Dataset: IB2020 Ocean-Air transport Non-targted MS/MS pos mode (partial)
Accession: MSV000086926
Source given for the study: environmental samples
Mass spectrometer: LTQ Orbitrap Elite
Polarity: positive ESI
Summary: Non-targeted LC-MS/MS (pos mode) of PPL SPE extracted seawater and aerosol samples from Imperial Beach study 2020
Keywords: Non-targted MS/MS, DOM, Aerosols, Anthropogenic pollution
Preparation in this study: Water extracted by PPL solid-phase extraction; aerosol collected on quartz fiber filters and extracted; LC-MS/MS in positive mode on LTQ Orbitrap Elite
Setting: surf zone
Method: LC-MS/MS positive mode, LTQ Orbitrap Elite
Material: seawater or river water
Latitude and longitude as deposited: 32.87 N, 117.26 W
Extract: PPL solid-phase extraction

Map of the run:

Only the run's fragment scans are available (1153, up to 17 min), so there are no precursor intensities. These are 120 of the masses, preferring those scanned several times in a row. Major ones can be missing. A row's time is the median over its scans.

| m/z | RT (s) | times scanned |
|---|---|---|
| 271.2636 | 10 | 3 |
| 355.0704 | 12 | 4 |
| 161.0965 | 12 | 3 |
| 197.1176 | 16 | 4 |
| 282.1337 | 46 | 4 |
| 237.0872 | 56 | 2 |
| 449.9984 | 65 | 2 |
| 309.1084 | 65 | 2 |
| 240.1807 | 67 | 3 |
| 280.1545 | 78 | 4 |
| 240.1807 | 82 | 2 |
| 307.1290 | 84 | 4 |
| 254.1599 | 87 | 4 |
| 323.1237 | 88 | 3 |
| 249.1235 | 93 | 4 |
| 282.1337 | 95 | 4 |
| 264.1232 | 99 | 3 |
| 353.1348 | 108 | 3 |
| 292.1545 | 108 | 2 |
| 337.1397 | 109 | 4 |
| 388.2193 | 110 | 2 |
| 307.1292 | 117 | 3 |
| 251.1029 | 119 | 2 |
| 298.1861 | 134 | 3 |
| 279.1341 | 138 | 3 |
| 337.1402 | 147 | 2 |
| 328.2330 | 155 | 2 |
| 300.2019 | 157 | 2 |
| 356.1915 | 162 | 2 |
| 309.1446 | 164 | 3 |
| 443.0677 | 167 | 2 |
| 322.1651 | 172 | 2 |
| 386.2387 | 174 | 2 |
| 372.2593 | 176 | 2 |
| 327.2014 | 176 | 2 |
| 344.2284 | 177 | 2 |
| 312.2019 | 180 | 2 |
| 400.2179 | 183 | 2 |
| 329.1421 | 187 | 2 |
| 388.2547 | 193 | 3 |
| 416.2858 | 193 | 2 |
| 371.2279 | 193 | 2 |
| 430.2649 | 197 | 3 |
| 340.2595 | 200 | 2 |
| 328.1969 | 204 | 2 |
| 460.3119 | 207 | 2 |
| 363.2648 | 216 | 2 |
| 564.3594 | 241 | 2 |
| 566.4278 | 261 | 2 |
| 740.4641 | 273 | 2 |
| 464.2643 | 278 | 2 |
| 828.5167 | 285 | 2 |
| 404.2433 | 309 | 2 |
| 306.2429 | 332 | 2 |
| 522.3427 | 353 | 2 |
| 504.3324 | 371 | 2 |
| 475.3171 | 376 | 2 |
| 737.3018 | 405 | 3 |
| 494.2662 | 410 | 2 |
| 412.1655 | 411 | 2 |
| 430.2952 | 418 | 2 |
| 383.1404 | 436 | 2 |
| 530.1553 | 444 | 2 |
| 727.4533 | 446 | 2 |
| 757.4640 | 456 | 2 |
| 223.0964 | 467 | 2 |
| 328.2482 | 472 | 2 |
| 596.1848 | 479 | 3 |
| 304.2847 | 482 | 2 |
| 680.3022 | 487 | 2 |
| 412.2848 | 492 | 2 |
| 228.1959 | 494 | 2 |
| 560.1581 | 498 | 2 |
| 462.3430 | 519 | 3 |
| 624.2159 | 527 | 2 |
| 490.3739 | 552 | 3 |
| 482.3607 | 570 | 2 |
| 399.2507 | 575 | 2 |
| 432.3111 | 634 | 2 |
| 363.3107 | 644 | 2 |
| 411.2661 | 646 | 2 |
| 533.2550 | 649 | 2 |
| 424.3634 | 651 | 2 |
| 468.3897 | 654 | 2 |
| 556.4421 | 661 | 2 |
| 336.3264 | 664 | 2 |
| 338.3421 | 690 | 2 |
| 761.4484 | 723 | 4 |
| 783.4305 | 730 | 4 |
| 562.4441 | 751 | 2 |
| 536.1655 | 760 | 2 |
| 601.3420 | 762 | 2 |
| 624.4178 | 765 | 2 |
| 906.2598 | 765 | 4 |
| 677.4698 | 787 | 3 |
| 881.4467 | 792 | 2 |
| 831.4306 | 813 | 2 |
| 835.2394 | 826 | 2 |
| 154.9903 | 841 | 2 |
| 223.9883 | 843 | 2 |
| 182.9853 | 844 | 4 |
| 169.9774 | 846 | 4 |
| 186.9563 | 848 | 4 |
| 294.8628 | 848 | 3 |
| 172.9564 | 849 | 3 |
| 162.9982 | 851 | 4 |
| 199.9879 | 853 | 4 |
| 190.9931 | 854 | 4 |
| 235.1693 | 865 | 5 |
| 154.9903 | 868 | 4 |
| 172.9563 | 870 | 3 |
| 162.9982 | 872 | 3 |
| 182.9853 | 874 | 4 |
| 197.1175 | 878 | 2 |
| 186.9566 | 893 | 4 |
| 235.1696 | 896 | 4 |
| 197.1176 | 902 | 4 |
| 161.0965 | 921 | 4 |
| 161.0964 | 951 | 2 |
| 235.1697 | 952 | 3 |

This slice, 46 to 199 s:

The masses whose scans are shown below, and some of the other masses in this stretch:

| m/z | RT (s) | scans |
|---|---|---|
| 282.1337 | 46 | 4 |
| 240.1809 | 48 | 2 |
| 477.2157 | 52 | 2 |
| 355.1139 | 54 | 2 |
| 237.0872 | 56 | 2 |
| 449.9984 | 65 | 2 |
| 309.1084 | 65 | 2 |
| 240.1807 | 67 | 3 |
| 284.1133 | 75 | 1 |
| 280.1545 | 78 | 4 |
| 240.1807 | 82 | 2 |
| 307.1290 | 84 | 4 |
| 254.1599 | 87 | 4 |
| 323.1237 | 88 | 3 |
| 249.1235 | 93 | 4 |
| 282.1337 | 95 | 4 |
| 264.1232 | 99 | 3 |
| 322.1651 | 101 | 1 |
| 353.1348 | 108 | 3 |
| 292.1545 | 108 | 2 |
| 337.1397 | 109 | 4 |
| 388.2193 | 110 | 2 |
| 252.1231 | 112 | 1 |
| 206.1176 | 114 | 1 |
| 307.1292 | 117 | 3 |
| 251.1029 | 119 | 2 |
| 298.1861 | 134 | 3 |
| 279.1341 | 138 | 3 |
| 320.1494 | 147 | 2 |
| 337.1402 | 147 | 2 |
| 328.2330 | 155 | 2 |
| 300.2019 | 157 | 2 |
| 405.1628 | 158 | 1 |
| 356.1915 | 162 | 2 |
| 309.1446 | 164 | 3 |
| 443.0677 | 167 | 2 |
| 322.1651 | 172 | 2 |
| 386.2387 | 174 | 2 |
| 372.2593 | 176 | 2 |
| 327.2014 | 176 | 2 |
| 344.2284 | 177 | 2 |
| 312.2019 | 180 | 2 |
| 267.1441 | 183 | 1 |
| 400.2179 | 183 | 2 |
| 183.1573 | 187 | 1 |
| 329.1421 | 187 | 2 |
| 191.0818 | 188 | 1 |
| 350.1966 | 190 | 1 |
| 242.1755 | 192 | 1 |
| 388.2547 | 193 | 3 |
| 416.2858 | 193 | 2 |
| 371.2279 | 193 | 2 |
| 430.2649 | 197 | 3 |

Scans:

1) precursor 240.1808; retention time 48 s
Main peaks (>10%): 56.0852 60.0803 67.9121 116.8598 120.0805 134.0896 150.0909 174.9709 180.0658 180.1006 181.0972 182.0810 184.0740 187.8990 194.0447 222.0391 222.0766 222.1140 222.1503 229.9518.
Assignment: The ion is C10H26NO5+. A better scan would help confirm this.

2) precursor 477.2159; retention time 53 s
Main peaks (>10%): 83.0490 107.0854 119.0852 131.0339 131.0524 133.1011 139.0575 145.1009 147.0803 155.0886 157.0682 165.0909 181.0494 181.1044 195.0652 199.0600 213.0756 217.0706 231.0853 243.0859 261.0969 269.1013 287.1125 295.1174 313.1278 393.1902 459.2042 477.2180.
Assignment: Mass differences fit H2O to 459.2042. Fragments with one fitting formula: 165.0909 C10H13O2+, 145.1009 C11H13+, 133.1011 C10H13+, 131.0339 C5H7O4+, 119.0852 C9H11+, 107.0854 C8H11+, 83.0490 C5H7O+. Ranked ion formulas (unconfirmed): C22H37O9S+, score 0.16.

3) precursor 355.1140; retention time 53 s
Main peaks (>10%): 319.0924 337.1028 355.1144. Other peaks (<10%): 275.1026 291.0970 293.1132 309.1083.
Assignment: Likely formula C15H18N2O8 ([M+H]+, ion C15H19N2O8+). Estimated probability 0.86.
Assigned peaks: 355.1144 C15H19N2O8+ precursor; 337.1028 C15H17N2O7+ loss of H2O; 319.0924 C15H15N2O6+ loss of 2 H2O; 293.1132 C14H17N2O5+ loss of CH2O3; 291.0970 C14H15N2O5+ loss of CH2O2 + H2O; 275.1026 C14H15N2O4+ loss of CH4O4
Possible structures for C15H18N2O8 [M+H]+ (probability): O=C(O)CCCC(NC=CC1=CC(C(=O)O)=NC(C(=O)O)C1)C(=O)O (in silico): 0.08; Nc1c(CC(=O)O)c(N)c(CC(=O)O)c(CC(=O)O)c1CCC(=O)O: 0.04; Nc1c(CCC(=O)O)c(CC(=O)O)c(N)c(CC(=O)O)c1CC(=O)O: 0.03; something else: 0.85

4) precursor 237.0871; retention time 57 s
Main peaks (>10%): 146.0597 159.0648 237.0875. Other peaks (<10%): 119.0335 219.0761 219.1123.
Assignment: The ion is C11H13N2O4+. Estimated probability 0.99.
Assigned peaks: 237.0875 C11H13N2O4+ precursor; 219.0761 C11H11N2O3+ loss of H2O; 159.0648 C7H11O4+ loss of C4H2N2; 146.0597 C9H8NO+ loss of C2H5NO3
Possible structures for C11H12N2O4 [M+H]+ (probability): 3-(3-hydroxy-2-oxo-2,3-dihydro-1H-indol-3-yl)-alanine, NC(CC1(O)C(=O)Nc2ccccc21)C(=O)O: 0.34; O=C(O)C(Cc1c[nH]c2ccc(O)cc12)NO: 0.06; Formylkynurenine, NC(CC(=O)c1ccccc1NC=O)C(=O)O: 0.04; something else: 0.56

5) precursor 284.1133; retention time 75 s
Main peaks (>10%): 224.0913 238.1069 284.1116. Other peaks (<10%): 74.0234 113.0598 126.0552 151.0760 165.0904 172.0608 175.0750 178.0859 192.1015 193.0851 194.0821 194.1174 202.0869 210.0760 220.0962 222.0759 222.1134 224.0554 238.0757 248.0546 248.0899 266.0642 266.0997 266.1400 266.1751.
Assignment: Likely formula C13H17NO6 ([M+H]+, ion C13H18NO6+). Estimated probability 0.97. Likely class: Carboxylic acids and derivatives.
Assigned peaks: 284.1116 C13H18NO6+ precursor; 238.1069 C12H16NO4+ loss of CH2O2; 224.0913 C11H14NO4+ loss of C2H4O2; 222.0759 C11H12NO4+ loss of C2H6O2; 220.0962 C12H14NO3+ loss of CH2O2 + H2O; 194.1174 C11H16NO2+ loss of C2H2O4; 193.0851 C11H13O3+ loss of C2H5NO3; 192.1015 C11H14NO2+ loss of C2H4O4; 178.0859 C10H12NO2+; 175.0750 C11H11O2+; 172.0608 C7H10NO4+; 165.0904 C10H13O2+; 74.0234 C2H4NO2+
Possible structures for C13H17NO6 [M+H]+ (probability): CC(=CC=CC(=O)O)C1CNC(C(=O)O)C1CC(=O)O (in silico): 0.10; O=C(O)CC12OC3C=CCCOC3C1CNC2C(=O)O: 0.03; something else: 0.87

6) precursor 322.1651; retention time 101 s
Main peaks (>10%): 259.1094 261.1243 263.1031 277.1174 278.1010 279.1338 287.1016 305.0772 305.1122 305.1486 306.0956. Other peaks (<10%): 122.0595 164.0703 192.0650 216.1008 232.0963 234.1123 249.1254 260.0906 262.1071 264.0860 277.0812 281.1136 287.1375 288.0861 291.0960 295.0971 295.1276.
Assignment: Tentative composition C17H24NO5+. This spectrum alone may not be enough to confirm it. Much of the strong signal is not assigned to this ion.

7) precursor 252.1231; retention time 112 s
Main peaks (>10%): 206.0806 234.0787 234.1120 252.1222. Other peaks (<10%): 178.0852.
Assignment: Likely formula C13H17NO4 ([M+H]+, ion C13H18NO4+). Estimated probability 0.94.
Assigned peaks: 252.1222 C13H18NO4+ precursor; 234.1120 C13H16NO3+ loss of H2O; 206.0806 C11H12NO3+ loss of C2H6O

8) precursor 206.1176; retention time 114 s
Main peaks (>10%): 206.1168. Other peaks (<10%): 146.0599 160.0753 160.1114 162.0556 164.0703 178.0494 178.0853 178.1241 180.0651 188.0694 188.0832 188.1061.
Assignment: The ion is C12H16NO2+. Estimated probability 0.98.
Assigned peaks: 206.1168 C12H16NO2+ precursor; 188.1061 C12H14NO+ loss of H2O; 188.0832 C12H12O2+•; 178.0853 C10H12NO2+ loss of C2H4; 164.0703 C9H10NO2+ loss of C3H6; 160.1114 C11H14N+ loss of CH2O2; 160.0753 C10H10NO+ loss of C2H6O; 146.0599 C9H8NO+ loss of C3H8O

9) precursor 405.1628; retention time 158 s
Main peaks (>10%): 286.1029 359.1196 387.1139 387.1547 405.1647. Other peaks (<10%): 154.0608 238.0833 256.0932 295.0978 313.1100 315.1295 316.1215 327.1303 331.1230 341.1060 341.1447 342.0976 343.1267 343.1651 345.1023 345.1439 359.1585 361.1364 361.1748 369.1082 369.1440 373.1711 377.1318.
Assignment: Mass differences fit C2H6O to 359.1196, CH2O2 + H2O to 341.1447. Fragments with one fitting formula: 154.0608 C6H8N3O2+.

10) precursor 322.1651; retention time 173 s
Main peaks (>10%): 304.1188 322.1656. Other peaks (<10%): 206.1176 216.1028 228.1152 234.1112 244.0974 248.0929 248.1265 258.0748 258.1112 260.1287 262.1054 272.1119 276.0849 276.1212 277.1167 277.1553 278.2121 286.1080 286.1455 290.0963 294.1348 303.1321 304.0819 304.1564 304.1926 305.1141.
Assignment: Tentative composition C17H24NO5+. This spectrum alone may not be enough to confirm it.

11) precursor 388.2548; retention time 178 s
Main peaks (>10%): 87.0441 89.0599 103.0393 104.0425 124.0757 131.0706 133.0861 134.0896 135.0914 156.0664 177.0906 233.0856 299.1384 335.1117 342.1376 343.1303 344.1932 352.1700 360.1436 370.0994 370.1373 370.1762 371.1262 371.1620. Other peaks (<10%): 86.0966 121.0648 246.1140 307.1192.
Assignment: Tentative composition C16H38NO9+. A better scan would help confirm this.

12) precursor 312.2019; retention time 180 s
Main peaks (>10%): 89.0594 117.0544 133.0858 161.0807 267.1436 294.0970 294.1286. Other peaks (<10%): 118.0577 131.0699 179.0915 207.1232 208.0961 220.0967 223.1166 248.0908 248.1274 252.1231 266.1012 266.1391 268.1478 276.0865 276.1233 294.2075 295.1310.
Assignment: Likely formula C13H26O7 ([M+NH4]+, ion C13H30NO7+). A better scan would help confirm this. Estimated probability 0.91.
Assigned peaks: 267.1436 C11H23O7+ loss of C2H7N; 161.0807 C7H13O4+; 133.0858 C6H13O3+; 117.0544 C5H9O3+; 89.0594 C4H9O2+
Possible structures for C13H26O7 [M+NH4]+ (probability): CCOCCOCCOCCOCCOCC(=O)OC: 0.10; something else: 0.90

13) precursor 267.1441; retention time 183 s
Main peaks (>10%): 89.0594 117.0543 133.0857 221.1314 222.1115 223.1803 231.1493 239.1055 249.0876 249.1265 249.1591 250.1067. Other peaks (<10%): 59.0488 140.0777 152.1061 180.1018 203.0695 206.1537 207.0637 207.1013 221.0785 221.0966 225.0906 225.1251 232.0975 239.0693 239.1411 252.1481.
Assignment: Likely formula C11H22O7 ([M+H]+, ion C11H23O7+).

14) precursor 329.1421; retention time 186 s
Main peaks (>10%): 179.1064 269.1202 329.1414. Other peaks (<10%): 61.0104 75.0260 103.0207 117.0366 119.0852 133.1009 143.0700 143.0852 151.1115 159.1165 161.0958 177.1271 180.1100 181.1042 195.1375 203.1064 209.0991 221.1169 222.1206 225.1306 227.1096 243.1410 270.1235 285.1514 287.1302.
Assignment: Mass differences fit CO2 to 285.1514, C2H4O2 to 269.1202. Ranked ion formulas (unconfirmed): C16H25O5S+, score 0.74. If right, neutral C16H24O5S, [M+H]+. Assuming C16H25O5S+: assigned ions: 287.1302 C14H23O4S+, 285.1514 C15H25O3S+, 269.1202 C14H21O3S+, 243.1410 C13H23O2S+, 227.1096 C12H19O2S+, 225.1306 C13H21OS+, 221.1169 C13H17O3+, 209.0991 C12H17OS+, 203.1064 C13H15O2+, 195.1375 C12H19O2+, 181.1042 C11H17S+, 179.1064 C11H15O2+, 177.1271 C12H17O+, 161.0958 C11H13O+, 159.1165 C12H15+, 151.1115 C10H15O+, 143.0700 C7H11O3+, 133.1009 C10H13+, 119.0852 C9H11+, 103.0207 C4H7OS+, 75.0260 C3H7S+, 61.0104 C2H5S+.

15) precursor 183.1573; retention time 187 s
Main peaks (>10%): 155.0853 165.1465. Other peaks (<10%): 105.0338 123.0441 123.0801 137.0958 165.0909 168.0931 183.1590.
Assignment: Mass differences fit H2O to 165.1465.

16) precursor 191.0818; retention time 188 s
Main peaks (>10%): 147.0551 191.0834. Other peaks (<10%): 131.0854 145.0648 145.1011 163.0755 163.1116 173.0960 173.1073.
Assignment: Ranked ion formulas (unconfirmed): C10H11N2O2+, score 0.49.

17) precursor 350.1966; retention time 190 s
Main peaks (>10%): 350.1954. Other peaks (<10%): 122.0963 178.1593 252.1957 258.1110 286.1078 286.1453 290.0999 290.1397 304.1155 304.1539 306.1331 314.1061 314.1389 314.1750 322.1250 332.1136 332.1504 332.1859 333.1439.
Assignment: Mass differences fit H2O to 332.1859, 2 H2O to 314.1750, C2H6O to 304.1539. Fragments with one fitting formula: 122.0963 C8H12N+.

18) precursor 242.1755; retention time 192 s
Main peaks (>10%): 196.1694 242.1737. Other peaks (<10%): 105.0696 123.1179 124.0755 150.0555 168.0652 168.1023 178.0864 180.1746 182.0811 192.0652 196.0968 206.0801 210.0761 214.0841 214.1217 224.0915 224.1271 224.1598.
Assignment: The ion is C13H24NO3+. A better scan would help confirm this.

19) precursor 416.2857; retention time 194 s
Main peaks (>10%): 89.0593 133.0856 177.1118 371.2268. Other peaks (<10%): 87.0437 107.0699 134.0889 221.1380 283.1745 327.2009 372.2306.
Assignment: Likely formula C18H38O9 ([M+NH4]+, ion C18H42NO9+). Estimated probability 0.84. Likely class: Organooxygen compounds.
Assigned peaks: 371.2268 C16H35O9+ loss of C2H7N; 327.2009 C14H31O8+ loss of C4H11NO; 283.1745 C12H27O7+; 177.1118 C8H17O4+; 133.0856 C6H13O3+; 107.0699 C4H11O3+; 89.0593 C4H9O2+
Possible structures for C18H38O9 [M+NH4]+ (probability): 3,6,9,12,15,18,21,24-octaoxahexacosan-1-ol, CCOCCOCCOCCOCCOCCOCCOCCOCCO: 0.41; something else: 0.59

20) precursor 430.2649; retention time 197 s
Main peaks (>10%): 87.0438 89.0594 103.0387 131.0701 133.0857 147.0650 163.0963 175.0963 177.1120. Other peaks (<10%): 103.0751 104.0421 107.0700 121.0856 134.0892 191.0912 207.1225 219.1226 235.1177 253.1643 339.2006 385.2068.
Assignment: [M+NH4]+ of C18H36O10; best candidate, uncertain: CCOC(=O)COCCOCCOCCOCCOCCOCCOCCO. Estimated probability 0.68. Likely class: Carboxylic acids and derivatives.
Assigned peaks: 235.1177 C10H19O6+; 207.1225 C9H19O5+; 191.0912 C8H15O5+; 177.1120 C8H17O4+; 175.0963 C8H15O4+; 163.0963 C7H15O4+; 147.0650 C6H11O4+; 133.0857 C6H13O3+; 131.0701 C6H11O3+; 107.0700 C4H11O3+; 103.0751 C5H11O2+; 103.0387 C4H7O3+; 89.0594 C4H9O2+; 87.0438 C4H7O2+
Possible structures for C18H36O10 [M+NH4]+ (probability): CCOC(=O)COCCOCCOCCOCCOCCOCCOCCO: 0.68; COC(=O)CCOCCOCCOCCOCCOCCOCCOCCO: 0.05; something else: 0.27

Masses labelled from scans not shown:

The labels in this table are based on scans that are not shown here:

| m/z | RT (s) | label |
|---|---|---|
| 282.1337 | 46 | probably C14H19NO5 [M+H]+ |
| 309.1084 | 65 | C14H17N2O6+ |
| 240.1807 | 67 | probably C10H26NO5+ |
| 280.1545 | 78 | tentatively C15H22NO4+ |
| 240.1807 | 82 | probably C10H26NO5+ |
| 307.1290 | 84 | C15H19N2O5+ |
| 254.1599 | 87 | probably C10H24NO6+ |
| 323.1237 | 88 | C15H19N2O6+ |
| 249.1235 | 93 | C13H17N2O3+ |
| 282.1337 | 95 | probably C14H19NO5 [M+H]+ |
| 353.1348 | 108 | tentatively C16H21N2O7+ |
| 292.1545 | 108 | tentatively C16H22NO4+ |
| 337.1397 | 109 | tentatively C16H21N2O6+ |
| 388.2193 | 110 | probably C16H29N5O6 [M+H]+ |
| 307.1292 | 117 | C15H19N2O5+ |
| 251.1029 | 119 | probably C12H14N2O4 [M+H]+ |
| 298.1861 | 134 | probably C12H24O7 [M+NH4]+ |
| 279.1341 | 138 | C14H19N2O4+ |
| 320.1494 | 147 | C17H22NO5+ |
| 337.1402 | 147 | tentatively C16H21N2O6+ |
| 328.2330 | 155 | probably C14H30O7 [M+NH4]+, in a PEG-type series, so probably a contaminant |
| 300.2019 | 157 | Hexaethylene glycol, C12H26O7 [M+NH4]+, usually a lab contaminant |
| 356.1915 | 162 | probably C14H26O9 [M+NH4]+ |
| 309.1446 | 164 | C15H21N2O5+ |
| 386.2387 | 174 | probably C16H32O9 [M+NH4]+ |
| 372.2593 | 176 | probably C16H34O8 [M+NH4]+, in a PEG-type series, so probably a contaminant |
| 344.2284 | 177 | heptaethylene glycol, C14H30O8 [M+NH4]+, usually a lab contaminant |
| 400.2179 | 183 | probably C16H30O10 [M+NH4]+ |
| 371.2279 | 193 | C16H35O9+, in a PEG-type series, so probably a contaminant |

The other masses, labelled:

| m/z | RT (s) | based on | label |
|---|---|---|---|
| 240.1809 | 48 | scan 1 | probably C10H26NO5+ |
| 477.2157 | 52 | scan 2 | unknown |
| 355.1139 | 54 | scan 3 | probably C15H18N2O8 [M+H]+ |
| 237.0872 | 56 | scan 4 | C11H13N2O4+ |
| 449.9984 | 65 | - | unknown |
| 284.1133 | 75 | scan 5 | probably C13H17NO6 [M+H]+ |
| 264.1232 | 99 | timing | probably [M+H-H2O]+ of the molecule that gives 282.1337 (C14H19NO5) |
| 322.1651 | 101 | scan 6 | tentatively C17H24NO5+ (the spectrum may be mixed) |
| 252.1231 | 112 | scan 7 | probably C13H17NO4 [M+H]+ |
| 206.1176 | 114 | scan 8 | C12H16NO2+ |
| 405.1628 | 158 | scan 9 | unknown |
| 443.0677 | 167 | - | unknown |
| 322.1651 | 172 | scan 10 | tentatively C17H24NO5+ |
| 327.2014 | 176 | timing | probably [M+H]+ of the molecule that gives 344.2284 (heptaethylene glycol), usually a lab contaminant |
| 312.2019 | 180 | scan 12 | probably C13H26O7 [M+NH4]+ |
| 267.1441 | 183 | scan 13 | probably C11H22O7 [M+H]+ |
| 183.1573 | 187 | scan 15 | unknown |
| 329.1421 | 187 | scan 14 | unknown |
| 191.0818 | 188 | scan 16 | unknown |
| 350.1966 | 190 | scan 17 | unknown |
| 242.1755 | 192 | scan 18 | probably C13H24NO3+ |
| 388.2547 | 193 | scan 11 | tentatively C16H38NO9+ |
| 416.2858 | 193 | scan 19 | probably C18H38O9 [M+NH4]+, in a PEG-type series, so probably a contaminant |
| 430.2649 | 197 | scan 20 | tentatively CCOC(=O)COCCOCCOCCOCCOCCOCCOCCO, C18H36O10 [M+NH4]+, usually a lab contaminant |

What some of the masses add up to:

- At 95 s, 2 masses probably come from one molecule, C14H19NO5: 282.1337 [M+H]+ and 264.1232 [M+H-H2O]+.
- At 177 s, 2 masses probably come from one molecule, heptaethylene glycol (C14H30O8), usually a lab contaminant: 344.2284 [M+NH4]+ and 327.2014 [M+H]+.